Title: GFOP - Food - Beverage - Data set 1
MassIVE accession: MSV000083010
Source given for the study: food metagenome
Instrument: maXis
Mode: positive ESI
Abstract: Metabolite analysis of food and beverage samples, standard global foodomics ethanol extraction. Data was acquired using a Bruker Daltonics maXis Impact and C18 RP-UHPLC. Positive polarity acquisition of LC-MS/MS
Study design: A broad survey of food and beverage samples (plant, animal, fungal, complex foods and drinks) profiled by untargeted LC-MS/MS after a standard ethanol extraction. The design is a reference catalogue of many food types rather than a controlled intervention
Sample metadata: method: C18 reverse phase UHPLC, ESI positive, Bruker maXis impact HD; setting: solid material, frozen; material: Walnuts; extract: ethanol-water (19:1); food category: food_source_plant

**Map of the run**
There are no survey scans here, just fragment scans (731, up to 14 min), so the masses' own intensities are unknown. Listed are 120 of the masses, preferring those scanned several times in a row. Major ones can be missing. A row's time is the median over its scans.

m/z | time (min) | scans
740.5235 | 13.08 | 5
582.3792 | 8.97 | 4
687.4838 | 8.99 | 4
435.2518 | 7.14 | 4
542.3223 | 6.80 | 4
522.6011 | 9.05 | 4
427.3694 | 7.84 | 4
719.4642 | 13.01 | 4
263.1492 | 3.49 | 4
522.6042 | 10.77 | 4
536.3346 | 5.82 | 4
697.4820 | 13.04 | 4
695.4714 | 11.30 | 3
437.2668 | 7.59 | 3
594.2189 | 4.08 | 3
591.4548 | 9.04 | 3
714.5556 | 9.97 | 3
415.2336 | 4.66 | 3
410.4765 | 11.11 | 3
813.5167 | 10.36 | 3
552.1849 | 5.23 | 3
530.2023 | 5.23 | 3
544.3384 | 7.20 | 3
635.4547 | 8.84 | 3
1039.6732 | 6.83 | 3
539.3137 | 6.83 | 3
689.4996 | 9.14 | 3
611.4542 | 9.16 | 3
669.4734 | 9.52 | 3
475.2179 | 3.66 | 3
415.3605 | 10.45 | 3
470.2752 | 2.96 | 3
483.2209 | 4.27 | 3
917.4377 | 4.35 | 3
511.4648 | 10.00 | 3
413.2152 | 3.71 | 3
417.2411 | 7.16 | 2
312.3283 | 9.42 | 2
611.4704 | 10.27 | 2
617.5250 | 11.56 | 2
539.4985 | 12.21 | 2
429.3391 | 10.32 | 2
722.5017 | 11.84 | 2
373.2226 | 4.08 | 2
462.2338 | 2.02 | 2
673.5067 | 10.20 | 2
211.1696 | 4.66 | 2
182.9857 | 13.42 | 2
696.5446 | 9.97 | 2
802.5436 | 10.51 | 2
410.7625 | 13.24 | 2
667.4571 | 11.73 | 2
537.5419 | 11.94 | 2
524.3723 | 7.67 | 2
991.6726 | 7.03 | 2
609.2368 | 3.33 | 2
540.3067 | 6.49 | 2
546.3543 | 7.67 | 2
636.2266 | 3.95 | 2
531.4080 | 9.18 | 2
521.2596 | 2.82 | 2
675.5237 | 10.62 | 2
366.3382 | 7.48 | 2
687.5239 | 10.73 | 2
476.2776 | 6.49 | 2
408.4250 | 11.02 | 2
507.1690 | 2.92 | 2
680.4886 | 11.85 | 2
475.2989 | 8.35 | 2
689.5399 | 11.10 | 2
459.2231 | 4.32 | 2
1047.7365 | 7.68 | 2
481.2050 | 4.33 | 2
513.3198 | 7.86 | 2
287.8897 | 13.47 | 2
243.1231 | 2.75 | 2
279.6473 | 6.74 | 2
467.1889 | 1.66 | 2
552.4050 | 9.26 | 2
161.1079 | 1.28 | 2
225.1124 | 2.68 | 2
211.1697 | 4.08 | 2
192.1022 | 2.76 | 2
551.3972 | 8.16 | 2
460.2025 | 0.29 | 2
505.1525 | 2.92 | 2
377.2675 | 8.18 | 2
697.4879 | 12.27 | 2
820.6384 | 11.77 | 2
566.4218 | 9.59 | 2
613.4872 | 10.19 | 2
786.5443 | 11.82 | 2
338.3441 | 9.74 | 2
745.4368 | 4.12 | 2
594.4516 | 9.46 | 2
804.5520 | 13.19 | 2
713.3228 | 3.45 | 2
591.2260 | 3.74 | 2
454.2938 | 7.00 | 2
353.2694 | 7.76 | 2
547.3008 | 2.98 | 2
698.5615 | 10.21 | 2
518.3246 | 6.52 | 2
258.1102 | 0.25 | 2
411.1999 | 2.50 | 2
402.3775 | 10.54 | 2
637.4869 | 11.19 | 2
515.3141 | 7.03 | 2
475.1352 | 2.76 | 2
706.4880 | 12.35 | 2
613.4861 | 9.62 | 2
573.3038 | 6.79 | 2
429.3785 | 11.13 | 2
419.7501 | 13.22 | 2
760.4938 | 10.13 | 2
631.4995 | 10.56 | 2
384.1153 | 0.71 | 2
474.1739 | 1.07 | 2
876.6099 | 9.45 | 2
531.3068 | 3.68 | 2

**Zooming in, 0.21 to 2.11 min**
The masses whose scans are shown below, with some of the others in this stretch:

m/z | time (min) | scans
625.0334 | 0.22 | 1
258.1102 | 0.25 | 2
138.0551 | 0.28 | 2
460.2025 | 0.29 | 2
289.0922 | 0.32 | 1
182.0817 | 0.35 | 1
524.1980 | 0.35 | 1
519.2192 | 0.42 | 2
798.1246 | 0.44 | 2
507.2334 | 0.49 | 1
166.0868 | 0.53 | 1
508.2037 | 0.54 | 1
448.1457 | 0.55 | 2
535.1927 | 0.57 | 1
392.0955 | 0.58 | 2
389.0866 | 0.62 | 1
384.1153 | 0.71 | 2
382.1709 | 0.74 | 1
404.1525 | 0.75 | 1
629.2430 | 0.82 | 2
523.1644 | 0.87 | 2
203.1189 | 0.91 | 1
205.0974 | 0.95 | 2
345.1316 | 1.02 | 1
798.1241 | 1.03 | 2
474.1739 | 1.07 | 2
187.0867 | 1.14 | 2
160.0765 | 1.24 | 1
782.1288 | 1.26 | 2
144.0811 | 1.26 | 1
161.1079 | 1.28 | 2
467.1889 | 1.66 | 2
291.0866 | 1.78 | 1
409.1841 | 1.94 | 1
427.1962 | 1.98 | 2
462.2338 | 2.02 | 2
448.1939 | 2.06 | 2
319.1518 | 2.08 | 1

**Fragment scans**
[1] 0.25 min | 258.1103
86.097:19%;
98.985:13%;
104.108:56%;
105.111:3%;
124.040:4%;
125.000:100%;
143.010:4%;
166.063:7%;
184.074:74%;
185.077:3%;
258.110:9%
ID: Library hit: Glycero-3-phosphocholine; C8H20NO6P; [M+H]+; C[N+](C)(C)CCOP(=O)([O-])OCC(O)CO.
Assigned peaks: 86.097: C5H12N+ | 98.985: H4O4P+ | 104.108: C5H14NO+ choline | 125.000: C2H6O4P+ | 166.063: C5H13NO3P+ (piece *P(=O)([O-])OCC[N+](C)(C)C) | 184.074: C5H15NO4P+ phosphocholine head group | 258.110: C8H21NO6P+ precursor

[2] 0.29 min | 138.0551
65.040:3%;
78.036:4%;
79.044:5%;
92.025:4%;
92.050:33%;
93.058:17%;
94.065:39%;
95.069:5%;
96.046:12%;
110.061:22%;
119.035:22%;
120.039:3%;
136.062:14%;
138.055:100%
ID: Ion formula C7H8NO2+; adduct and structure open. (p = 1.00).
Assigned peaks: 92.050: C6H6N+ (CH2O2 lost) | 93.058: C6H7N+• | 94.065: C6H8N+ (CO2 lost) | 96.046: C5H6NO+ (C2H2O lost) | 110.061: C6H8NO+ (CO lost) | 138.055: C7H8NO2+ precursor

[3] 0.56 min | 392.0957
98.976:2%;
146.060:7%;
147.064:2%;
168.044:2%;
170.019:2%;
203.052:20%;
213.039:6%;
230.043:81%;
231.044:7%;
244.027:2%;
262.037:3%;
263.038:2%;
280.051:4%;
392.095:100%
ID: Likely formula C16H19NO9 ([M+Na]+, ion C16H19NNaO9+). (p = 0.96).
Assigned peaks: 146.060: C9H8NO+ | 213.039: C9H9O6+ | 230.043: C10H9NNaO4+ | 392.095: C16H19NNaO9+ precursor
Structure candidates for C16H19NO9 [M+Na]+, most likely first: O=C(O)CC1(OC2OC(CO)C(O)C(O)C2O)C(=O)Nc2ccccc21, p=0.16 | other, p=0.84

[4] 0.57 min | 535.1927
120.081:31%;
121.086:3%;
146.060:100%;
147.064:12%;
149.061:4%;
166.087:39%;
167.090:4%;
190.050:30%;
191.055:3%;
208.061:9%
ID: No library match. No confident formula. By mass alone: 120.081 C8H10N+. Possible markers: 120.081 (phenylalanine immonium).

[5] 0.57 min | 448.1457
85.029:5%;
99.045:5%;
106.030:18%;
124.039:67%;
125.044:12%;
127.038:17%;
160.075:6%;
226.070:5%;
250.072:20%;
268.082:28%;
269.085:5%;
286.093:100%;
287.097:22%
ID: Likely formula C18H25NO12 ([M+H]+, ion C18H26NO12+). (p = 0.99).
Assigned peaks: 85.029: C4H5O2+ | 99.045: C5H7O2+ | 106.030: C6H4NO+ | 124.039: C6H6NO2+ | 250.072: C12H12NO5+ | 268.082: C12H14NO6+ | 286.093: C12H16NO7+
Structure candidates for C18H25NO12 [M+H]+, most likely first: O=C(OCC1OC(OC2(CO)OC(CO)C(O)C2O)C(O)C(O)C1O)c1cccnc1 (in silico), p=0.16 | O=C(OCC1OC(OC2OC(CO)C(O)C(O)C2O)C(O)C(O)C1O)c1cccnc1 (in silico), p=0.05 | other, p=0.79

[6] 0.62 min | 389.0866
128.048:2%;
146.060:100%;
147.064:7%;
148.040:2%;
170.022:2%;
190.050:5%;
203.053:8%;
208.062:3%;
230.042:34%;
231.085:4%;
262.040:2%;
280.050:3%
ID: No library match. Formula candidates: C13H18N4O8P+ 0.14.

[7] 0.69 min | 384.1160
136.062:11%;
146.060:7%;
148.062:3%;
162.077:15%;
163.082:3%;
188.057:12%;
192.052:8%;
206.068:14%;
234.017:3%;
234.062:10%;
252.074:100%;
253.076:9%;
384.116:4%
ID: Level 2: S-N6-succinyladenosine | C14H17N5O8 | [M+H]+ | O=C(O)CC(Nc1ncnc2c1ncn2C1OC(CO)C(O)C1O)C(=O)O Isomers are not excluded.
Assigned peaks: 206.068: C8H8N5O2+ | 234.062: C8H12NO7+ | 252.074: C9H10N5O4+ (piece *n1cnc2c(NC(CC(=O)O)C(=O)O)ncnc21) | 384.116: C14H18N5O8+ precursor

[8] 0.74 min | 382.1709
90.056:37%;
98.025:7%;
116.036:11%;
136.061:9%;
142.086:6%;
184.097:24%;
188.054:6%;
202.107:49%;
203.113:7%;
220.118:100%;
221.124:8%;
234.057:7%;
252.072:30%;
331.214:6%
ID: [M+H]+ of C15H27NO10; a weak lead is CC(C)(COC1OC(CO)C(O)C(O)C1O)C(O)C(=O)NCCC(=O)O or something close to it. (p = 0.55).
Assigned peaks: 90.056: C3H8NO2+ | 136.061: C4H10NO4+ | 142.086: C7H12NO2+ | 184.097: C9H14NO3+ | 202.107: C9H16NO4+ | 220.118: C9H18NO5+ | 252.072: C8H14NO8+
Structure candidates for C15H27NO10 [M+H]+, most likely first: CC(C)(COC1OC(CO)C(O)C(O)C1O)C(O)C(=O)NCCC(=O)O, p=0.24 | other, p=0.76

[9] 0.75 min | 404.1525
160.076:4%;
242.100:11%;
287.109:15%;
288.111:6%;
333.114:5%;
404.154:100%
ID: Appears at about the same time as scan 8, and together they fit one molecule, C15H27NO10, as [M+H]+ there and [M+Na]+ here. So this ion is probably C15H27NNaO10+.

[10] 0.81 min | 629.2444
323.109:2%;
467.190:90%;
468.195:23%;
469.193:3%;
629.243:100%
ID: Likely formula C27H42O15 ([M+Na]+, ion C27H42NaO15+). (p = 0.95).
Assigned peaks: 467.190: C21H32NaO10+ | 629.243: C27H42NaO15+ precursor

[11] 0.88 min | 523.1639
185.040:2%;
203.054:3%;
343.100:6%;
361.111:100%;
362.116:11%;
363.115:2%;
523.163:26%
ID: Likely formula C19H32O15 ([M+Na]+, ion C19H32NaO15+). (p = 0.70).
Assigned peaks: 343.100: C13H20NaO9+ | 361.111: C13H22NaO10+ | 523.163: C19H32NaO15+ precursor

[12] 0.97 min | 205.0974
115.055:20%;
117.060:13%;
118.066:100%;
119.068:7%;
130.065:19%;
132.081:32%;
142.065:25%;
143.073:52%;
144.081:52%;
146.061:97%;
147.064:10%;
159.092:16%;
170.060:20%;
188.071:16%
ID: Putatively Tryptophan (C11H12N2O2, [M+H]+): NC(Cc1c[nH]c2ccccc12)C(=O)O.
Assigned peaks: 115.055: C9H7+ (C2H6N2O2 lost) | 118.066: C8H8N+ (piece *c1c[nH]c2ccccc12) | 130.065: C9H8N+ indolylmethyl (quinolinium) | 132.081: C9H10N+ (piece *Cc1c[nH]c2ccccc12) | 142.065: C10H8N+ (CH5NO2 lost) | 143.073: C10H9N+• | 144.081: C10H10N+ (CH3NO2 lost) | 146.061: C9H8NO+ (C2H5NO lost) | 159.092: C10H11N2+ tryptophan immonium | 170.060: C11H8NO+ (H2O + NH3 lost) | 188.071: C11H10NO2+ (NH3 lost)

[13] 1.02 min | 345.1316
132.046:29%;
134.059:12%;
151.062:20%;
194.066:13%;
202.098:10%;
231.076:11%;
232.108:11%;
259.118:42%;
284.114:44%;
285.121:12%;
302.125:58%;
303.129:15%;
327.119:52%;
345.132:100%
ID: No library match. Formula candidates: C14H21N2O8+ 0.11. By mass alone: 151.062 C6H7N4O+.

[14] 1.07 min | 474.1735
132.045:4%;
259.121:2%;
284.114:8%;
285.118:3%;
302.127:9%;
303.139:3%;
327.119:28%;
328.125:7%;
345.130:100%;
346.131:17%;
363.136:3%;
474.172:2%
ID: Likely Folinic acid, Nc1nc(=O)c2c([nH]1)NCC(CNc1ccc(C(=O)NC(CCC(=O)O)C(=O)O)cc1)N2C=O (C20H23N7O7, [M+H]+). (p = 0.74).
Assigned peaks: 327.119: C14H19N2O7+ | 345.130: C12H19N5O7+• | 474.172: C20H24N7O7+ precursor
Structure candidates for C20H23N7O7 [M+H]+, most likely first: Folinic acid, Nc1nc(=O)c2c([nH]1)NCC(CNc1ccc(C(=O)NC(CCC(=O)O)C(=O)O)cc1)N2C=O, p=0.74 | CN1C(=O)c2nc(N)nc(=O)n2CC1CNc1ccc(C(=O)NC(CCC(=O)O)C(=O)O)cc1, p=0.05 | 10-Formyltetrahydrofolate, Nc1nc2c(c(=O)[nH]1)NC(CN(C=O)c1ccc(C(=O)NC(CCC(=O)O)C(=O)O)cc1)CN2, p=0.03 | other, p=0.18

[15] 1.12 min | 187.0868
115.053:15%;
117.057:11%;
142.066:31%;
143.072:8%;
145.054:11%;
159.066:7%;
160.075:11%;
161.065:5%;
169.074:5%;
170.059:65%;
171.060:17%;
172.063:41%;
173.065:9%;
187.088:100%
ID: Ion formula C11H11N2O+; adduct and structure open. Another ion of the same compound would help confirm this.

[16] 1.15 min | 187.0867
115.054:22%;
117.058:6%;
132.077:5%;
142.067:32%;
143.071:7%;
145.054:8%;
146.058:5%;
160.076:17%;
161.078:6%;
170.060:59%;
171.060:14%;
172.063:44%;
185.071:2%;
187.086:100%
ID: Likely formula C11H10N2O ([M+H]+, ion C11H11N2O+). (p = 0.78).
Assigned peaks: 115.054: C9H7+ (C2H4N2O lost) | 142.067: C10H8N+ (CH3NO lost) | 145.054: C9H7NO+• | 160.076: C10H10NO+ (HCN lost) | 170.060: C11H8NO+ (NH3 lost) | 172.063: C10H8N2O+• | 187.086: C11H11N2O+ precursor

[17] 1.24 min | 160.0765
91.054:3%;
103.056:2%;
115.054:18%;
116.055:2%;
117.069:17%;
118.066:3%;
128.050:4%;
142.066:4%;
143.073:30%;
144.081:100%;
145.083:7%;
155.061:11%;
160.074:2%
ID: Ion formula C10H10NO+; adduct and structure open.

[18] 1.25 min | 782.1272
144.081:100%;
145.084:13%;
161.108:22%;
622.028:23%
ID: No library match. No confident formula. By mass alone: 161.108 C10H13N2+, 144.081 C10H10N+.

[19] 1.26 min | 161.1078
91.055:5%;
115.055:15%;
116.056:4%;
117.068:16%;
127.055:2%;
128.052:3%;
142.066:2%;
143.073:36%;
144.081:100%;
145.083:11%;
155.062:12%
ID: Likely Tryptamine, NCCc1c[nH]c2ccccc12 (C10H12N2, [M+H]+). (p = 0.83).
Assigned peaks: 91.055: C7H7+ (C3H6N2 lost) | 115.055: C9H7+ (CH6N2 lost) | 143.073: C10H9N+• | 144.081: C10H10N+ (NH3 lost)
Structure candidates for C10H12N2 [M+H]+, most likely first: Tryptamine, NCCc1c[nH]c2ccccc12, p=0.83 | other, p=0.17

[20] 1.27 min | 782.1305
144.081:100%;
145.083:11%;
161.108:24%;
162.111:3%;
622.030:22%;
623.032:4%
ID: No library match. No confident formula. By mass alone: 161.108 C10H13N2+, 144.081 C10H10N+.

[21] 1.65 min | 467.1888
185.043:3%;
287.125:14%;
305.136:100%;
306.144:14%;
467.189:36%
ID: Likely formula C21H32O10 ([M+Na]+, ion C21H32NaO10+). (p = 0.98).
Assigned peaks: 305.136: C15H22NaO5+ | 306.144: C15H23NaO5+• | 467.189: C21H32NaO10+ precursor

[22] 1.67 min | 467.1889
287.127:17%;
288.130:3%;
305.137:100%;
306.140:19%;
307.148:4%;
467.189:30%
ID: Likely formula C21H32O10 ([M+Na]+, ion C21H32NaO10+). (p = 0.98).
Assigned peaks: 287.127: C15H20NaO4+ | 305.137: C15H22NaO5+ | 467.189: C21H32NaO10+ precursor

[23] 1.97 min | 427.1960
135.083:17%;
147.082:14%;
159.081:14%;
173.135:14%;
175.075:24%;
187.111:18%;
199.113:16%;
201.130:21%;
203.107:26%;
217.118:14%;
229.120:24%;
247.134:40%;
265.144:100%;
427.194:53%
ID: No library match. No confident formula. Losses from the precursor: C6H10O5 to 265.144, C6H12O6 to 247.134.

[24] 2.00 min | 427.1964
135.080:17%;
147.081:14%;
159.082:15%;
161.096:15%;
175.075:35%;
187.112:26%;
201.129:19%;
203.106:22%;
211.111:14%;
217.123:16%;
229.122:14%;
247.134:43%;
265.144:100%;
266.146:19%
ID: Likely formula C21H30O9 ([M+H]+, ion C21H31O9+). (p = 0.92).
Assigned peaks: 135.080: C9H11O+ | 147.081: C10H11O+ | 159.082: C11H11O+ | 161.096: C11H13O+ | 187.112: C13H15O+ | 217.123: C14H17O2+ | 229.122: C15H17O2+ | 247.134: C15H19O3+ | 265.144: C15H21O4+

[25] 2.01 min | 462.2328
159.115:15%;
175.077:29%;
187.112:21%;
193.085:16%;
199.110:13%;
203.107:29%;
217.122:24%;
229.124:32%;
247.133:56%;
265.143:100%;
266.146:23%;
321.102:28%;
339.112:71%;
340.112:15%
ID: Likely formula C21H32O10 ([M+NH4]+, ion C21H36NO10+). (p = 0.97).
Assigned peaks: 175.077: C11H11O2+ | 187.112: C13H15O+ | 203.107: C13H15O2+ | 217.122: C14H17O2+ | 229.124: C15H17O2+ | 247.133: C15H19O3+ | 265.143: C15H21O4+

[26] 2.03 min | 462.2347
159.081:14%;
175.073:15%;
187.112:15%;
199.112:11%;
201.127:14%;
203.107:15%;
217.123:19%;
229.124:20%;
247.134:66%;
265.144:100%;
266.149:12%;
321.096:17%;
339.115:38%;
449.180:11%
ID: Likely formula C21H32O10 ([M+NH4]+, ion C21H36NO10+). (p = 0.96).
Assigned peaks: 159.081: C11H11O+ | 187.112: C13H15O+ | 199.112: C14H15O+ | 201.127: C14H17O+ | 203.107: C13H15O2+ | 217.123: C14H17O2+ | 229.124: C15H17O2+ | 247.134: C15H19O3+ | 265.144: C15H21O4+

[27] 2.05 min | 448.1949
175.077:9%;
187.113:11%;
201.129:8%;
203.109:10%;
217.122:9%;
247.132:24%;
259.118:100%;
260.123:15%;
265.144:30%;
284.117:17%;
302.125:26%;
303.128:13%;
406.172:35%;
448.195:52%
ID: Tentatively NC1=NC2NCC(CNc3ccc(C(=O)NC(CCC(=O)O)C(=O)O)cc3)NC2C(=O)N1 (C19H25N7O6, [M+H]+). (p = 0.52).
Assigned peaks: 175.077: C11H11O2+ | 187.113: C13H15O+ | 247.132: C13H17N3O2+• | 259.118: C12H19O6+ | 302.125: C14H16N5O3+ | 406.172: C18H24N5O6+ (CH2N2 lost) | 448.195: C19H26N7O6+ precursor
Structure candidates for C19H25N7O6 [M+H]+, most likely first: NC1=NC2NCC(CNc3ccc(C(=O)NC(CCC(=O)O)C(=O)O)cc3)NC2C(=O)N1, p=0.52 | other, p=0.48

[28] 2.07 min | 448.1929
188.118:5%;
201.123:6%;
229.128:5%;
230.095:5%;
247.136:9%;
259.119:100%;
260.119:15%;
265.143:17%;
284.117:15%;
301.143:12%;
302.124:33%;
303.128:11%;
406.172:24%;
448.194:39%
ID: Tentatively NC1=NC2NCC(CNc3ccc(C(=O)NC(CCC(=O)O)C(=O)O)cc3)NC2C(=O)N1 (C19H25N7O6, [M+H]+). (p = 0.58).
Assigned peaks: 260.119: C17H14N3+ | 284.117: C16H16N2O3+• | 302.124: C11H18N4O6+• | 406.172: C18H24N5O6+ (CH2N2 lost) | 448.194: C19H26N7O6+ precursor
Structure candidates for C19H25N7O6 [M+H]+, most likely first: NC1=NC2NCC(CNc3ccc(C(=O)NC(CCC(=O)O)C(=O)O)cc3)NC2C(=O)N1, p=0.58 | other, p=0.42

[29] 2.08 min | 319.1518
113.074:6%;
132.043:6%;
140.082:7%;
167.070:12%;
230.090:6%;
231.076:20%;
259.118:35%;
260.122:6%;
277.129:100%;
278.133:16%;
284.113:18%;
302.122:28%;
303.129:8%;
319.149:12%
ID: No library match. Formula candidates: C13H23N2O7+ 0.42. By mass alone: 140.082 C6H10N3O+.

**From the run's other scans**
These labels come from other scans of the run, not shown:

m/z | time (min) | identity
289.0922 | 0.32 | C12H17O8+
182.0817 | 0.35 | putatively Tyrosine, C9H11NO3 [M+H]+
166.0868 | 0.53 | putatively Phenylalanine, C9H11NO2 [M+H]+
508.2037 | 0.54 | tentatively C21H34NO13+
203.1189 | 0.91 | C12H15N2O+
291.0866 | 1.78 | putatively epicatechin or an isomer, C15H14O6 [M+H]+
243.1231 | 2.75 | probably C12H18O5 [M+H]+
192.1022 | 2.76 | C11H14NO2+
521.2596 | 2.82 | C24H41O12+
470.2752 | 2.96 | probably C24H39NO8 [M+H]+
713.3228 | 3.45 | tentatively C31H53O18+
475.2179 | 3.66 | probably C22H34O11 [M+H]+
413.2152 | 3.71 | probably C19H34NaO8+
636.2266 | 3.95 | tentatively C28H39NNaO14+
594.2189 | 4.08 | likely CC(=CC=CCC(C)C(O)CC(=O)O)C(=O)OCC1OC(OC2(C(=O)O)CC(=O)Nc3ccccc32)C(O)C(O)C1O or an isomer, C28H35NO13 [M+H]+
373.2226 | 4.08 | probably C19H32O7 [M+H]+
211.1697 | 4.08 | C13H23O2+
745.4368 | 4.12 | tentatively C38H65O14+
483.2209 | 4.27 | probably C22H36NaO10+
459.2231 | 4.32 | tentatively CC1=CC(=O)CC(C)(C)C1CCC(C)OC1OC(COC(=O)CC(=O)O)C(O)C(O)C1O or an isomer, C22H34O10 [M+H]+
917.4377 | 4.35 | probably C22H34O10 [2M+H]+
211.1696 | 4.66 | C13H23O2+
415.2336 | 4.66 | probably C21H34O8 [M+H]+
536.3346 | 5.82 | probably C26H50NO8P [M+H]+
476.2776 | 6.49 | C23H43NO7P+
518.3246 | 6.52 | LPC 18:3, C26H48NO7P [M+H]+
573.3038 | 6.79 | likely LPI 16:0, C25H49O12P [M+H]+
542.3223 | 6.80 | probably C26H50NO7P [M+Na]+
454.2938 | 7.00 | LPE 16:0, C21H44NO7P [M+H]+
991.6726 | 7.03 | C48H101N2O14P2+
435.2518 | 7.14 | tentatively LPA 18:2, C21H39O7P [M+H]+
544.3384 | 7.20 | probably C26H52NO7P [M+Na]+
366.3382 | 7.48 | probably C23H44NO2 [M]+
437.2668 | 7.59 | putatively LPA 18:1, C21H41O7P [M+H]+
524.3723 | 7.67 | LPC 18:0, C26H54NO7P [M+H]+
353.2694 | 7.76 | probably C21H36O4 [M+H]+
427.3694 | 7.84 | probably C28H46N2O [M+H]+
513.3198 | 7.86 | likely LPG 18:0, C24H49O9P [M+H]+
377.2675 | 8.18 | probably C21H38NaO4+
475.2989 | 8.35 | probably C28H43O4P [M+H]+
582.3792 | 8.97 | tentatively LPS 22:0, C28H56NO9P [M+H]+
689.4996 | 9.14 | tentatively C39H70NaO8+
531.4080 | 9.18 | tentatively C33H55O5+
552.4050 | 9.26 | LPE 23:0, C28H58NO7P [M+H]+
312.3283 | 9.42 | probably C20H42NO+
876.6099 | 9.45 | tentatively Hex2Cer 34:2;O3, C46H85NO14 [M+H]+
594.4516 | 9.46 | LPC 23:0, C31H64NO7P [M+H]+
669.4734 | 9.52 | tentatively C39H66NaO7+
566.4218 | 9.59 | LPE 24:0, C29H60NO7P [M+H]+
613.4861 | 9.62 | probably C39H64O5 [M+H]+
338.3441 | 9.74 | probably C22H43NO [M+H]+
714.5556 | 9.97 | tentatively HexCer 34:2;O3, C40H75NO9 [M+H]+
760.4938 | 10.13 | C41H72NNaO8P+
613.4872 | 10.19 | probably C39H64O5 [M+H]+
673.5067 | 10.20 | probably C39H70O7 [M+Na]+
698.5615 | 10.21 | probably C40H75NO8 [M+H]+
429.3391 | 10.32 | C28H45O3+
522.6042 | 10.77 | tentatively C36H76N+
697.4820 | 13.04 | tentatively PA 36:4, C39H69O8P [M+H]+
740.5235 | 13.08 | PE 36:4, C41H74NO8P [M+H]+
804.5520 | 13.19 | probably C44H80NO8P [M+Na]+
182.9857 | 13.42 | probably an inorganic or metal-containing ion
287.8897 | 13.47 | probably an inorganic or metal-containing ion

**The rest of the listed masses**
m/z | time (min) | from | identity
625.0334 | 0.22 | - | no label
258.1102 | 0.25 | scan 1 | putatively Glycero-3-phosphocholine, C8H20NO6P [M+H]+
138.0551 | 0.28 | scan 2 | C7H8NO2+
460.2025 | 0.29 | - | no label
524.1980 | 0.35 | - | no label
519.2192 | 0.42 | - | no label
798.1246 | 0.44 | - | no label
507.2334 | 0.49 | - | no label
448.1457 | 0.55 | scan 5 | probably C18H25NO12 [M+H]+
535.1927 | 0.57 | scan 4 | no label
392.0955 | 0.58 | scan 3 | probably C16H19NO9 [M+Na]+
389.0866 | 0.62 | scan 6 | no label
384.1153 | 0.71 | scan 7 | putatively S-N6-succinyladenosine, C14H17N5O8 [M+H]+
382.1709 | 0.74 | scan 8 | tentatively CC(C)(COC1OC(CO)C(O)C(O)C1O)C(O)C(=O)NCCC(=O)O or an isomer, C15H27NO10 [M+H]+
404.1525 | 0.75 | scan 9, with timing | probably [M+Na]+ of the molecule that gives 382.1709 (C15H27NO10)
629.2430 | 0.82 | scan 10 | probably C27H42O15 [M+Na]+
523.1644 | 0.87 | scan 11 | probably C19H32O15 [M+Na]+
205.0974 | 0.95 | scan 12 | putatively Tryptophan, C11H12N2O2 [M+H]+
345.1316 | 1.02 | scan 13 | no label
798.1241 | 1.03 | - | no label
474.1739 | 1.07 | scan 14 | likely Folinic acid, C20H23N7O7 [M+H]+
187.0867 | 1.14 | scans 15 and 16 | probably C11H10N2O [M+H]+
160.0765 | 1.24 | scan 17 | probably C10H10NO+
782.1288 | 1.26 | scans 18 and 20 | no label
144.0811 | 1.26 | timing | probably [M+H-NH3]+ of the molecule that gives 161.1079 (likely Tryptamine)
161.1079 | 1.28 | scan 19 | likely Tryptamine, C10H12N2 [M+H]+
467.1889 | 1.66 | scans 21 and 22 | probably C21H32O10 [M+Na]+
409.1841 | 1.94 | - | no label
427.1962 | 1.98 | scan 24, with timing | probably [M+H-H2O]+ of the molecule that gives 462.2338 (C21H32O10)
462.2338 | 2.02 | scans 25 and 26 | probably C21H32O10 [M+NH4]+
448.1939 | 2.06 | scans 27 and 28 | tentatively NC1=NC2NCC(CNc3ccc(C(=O)NC(CCC(=O)O)C(=O)O)cc3)NC2C(=O)N1, C19H25N7O6 [M+H]+
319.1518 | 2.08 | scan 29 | no label
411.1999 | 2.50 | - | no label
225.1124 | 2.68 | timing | probably [M+H-H2O]+ of the molecule that gives 243.1231 (C12H18O5)
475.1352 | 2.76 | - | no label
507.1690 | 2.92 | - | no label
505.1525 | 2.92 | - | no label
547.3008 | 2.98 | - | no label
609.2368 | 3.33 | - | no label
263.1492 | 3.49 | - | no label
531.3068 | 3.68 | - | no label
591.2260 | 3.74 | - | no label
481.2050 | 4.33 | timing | probably [M+Na]+ of the molecule that gives 459.2231 (C22H34O10)
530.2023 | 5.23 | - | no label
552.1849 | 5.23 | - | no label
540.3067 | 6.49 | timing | probably [M+Na]+ of the molecule that gives 518.3246 (LPC 18:3)
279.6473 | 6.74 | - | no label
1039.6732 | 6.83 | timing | probably [2M+H]+ of the molecule that gives 542.3223 (C26H50NO7P)
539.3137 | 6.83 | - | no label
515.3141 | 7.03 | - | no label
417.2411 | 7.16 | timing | probably [M+H-H2O]+ of the molecule that gives 435.2518 (tentatively LPA 18:2)
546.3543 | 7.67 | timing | probably [M+Na]+ of the molecule that gives 524.3723 (LPC 18:0)
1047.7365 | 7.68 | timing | probably [2M+H]+ of the molecule that gives 524.3723 (LPC 18:0)
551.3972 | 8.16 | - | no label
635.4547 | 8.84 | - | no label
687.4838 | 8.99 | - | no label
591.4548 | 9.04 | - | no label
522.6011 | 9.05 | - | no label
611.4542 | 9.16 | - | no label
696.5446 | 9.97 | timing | probably [M+H-H2O]+ of the molecule that gives 714.5556 (tentatively HexCer 34:2;O3)
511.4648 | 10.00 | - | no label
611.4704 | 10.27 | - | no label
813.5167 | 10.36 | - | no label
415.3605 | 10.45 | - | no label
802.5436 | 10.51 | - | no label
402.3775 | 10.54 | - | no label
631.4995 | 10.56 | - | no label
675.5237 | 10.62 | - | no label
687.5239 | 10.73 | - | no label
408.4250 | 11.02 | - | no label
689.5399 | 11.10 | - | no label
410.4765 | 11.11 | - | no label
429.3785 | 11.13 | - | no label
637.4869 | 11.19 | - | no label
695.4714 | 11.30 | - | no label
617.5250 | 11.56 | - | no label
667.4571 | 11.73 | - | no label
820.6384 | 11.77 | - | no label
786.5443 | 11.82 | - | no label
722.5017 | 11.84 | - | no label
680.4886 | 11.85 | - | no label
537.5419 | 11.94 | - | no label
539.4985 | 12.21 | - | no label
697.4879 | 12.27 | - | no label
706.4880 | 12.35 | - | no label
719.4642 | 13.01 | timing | probably [M+Na]+ of the molecule that gives 697.4820 (tentatively PA 36:4)
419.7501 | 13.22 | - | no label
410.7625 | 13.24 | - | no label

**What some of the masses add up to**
- At 0.74 min, 2 masses probably come from one molecule, tentatively CC(C)(COC1OC(CO)C(O)C(O)C1O)C(O)C(=O)NCCC(=O)O or an isomer (C15H27NO10): 382.1709 [M+H]+ and 404.1525 [M+Na]+.
- At 1.28 min, 2 masses probably come from one molecule, likely Tryptamine (C10H12N2): 161.1079 [M+H]+ and 144.0811 [M+H-NH3]+.
- At 2.02 min, 2 masses probably come from one molecule, C21H32O10: 462.2338 [M+NH4]+ and 427.1962 [M+H-H2O]+.
- At 2.75 min, 2 masses probably come from one molecule, C12H18O5: 243.1231 [M+H]+ and 225.1124 [M+H-H2O]+.
- At 4.32 min, 2 masses probably come from one molecule, tentatively CC1=CC(=O)CC(C)(C)C1CCC(C)OC1OC(COC(=O)CC(=O)O)C(O)C(O)C1O or an isomer (C22H34O10): 459.2231 [M+H]+ and 481.2050 [M+Na]+.
- At 6.52 min, 2 masses probably come from one molecule, LPC 18:3 (C26H48NO7P): 518.3246 [M+H]+ and 540.3067 [M+Na]+.
- At 6.80 min, 2 masses probably come from one molecule, C26H50NO7P: 542.3223 [M+Na]+ and 1039.6732 [2M+H]+.
- At 7.14 min, 2 masses probably come from one molecule, tentatively LPA 18:2 (C21H39O7P): 435.2518 [M+H]+ and 417.2411 [M+H-H2O]+.
- At 7.67 min, 3 masses probably come from one molecule, LPC 18:0 (C26H54NO7P): 524.3723 [M+H]+, 546.3543 [M+Na]+ and 1047.7365 [2M+H]+.
- At 9.97 min, 2 masses probably come from one molecule, tentatively HexCer 34:2;O3 (C40H75NO9): 714.5556 [M+H]+ and 696.5446 [M+H-H2O]+.
- At 13.04 min, 2 masses probably come from one molecule, tentatively PA 36:4 (C39H69O8P): 697.4820 [M+H]+ and 719.4642 [M+Na]+.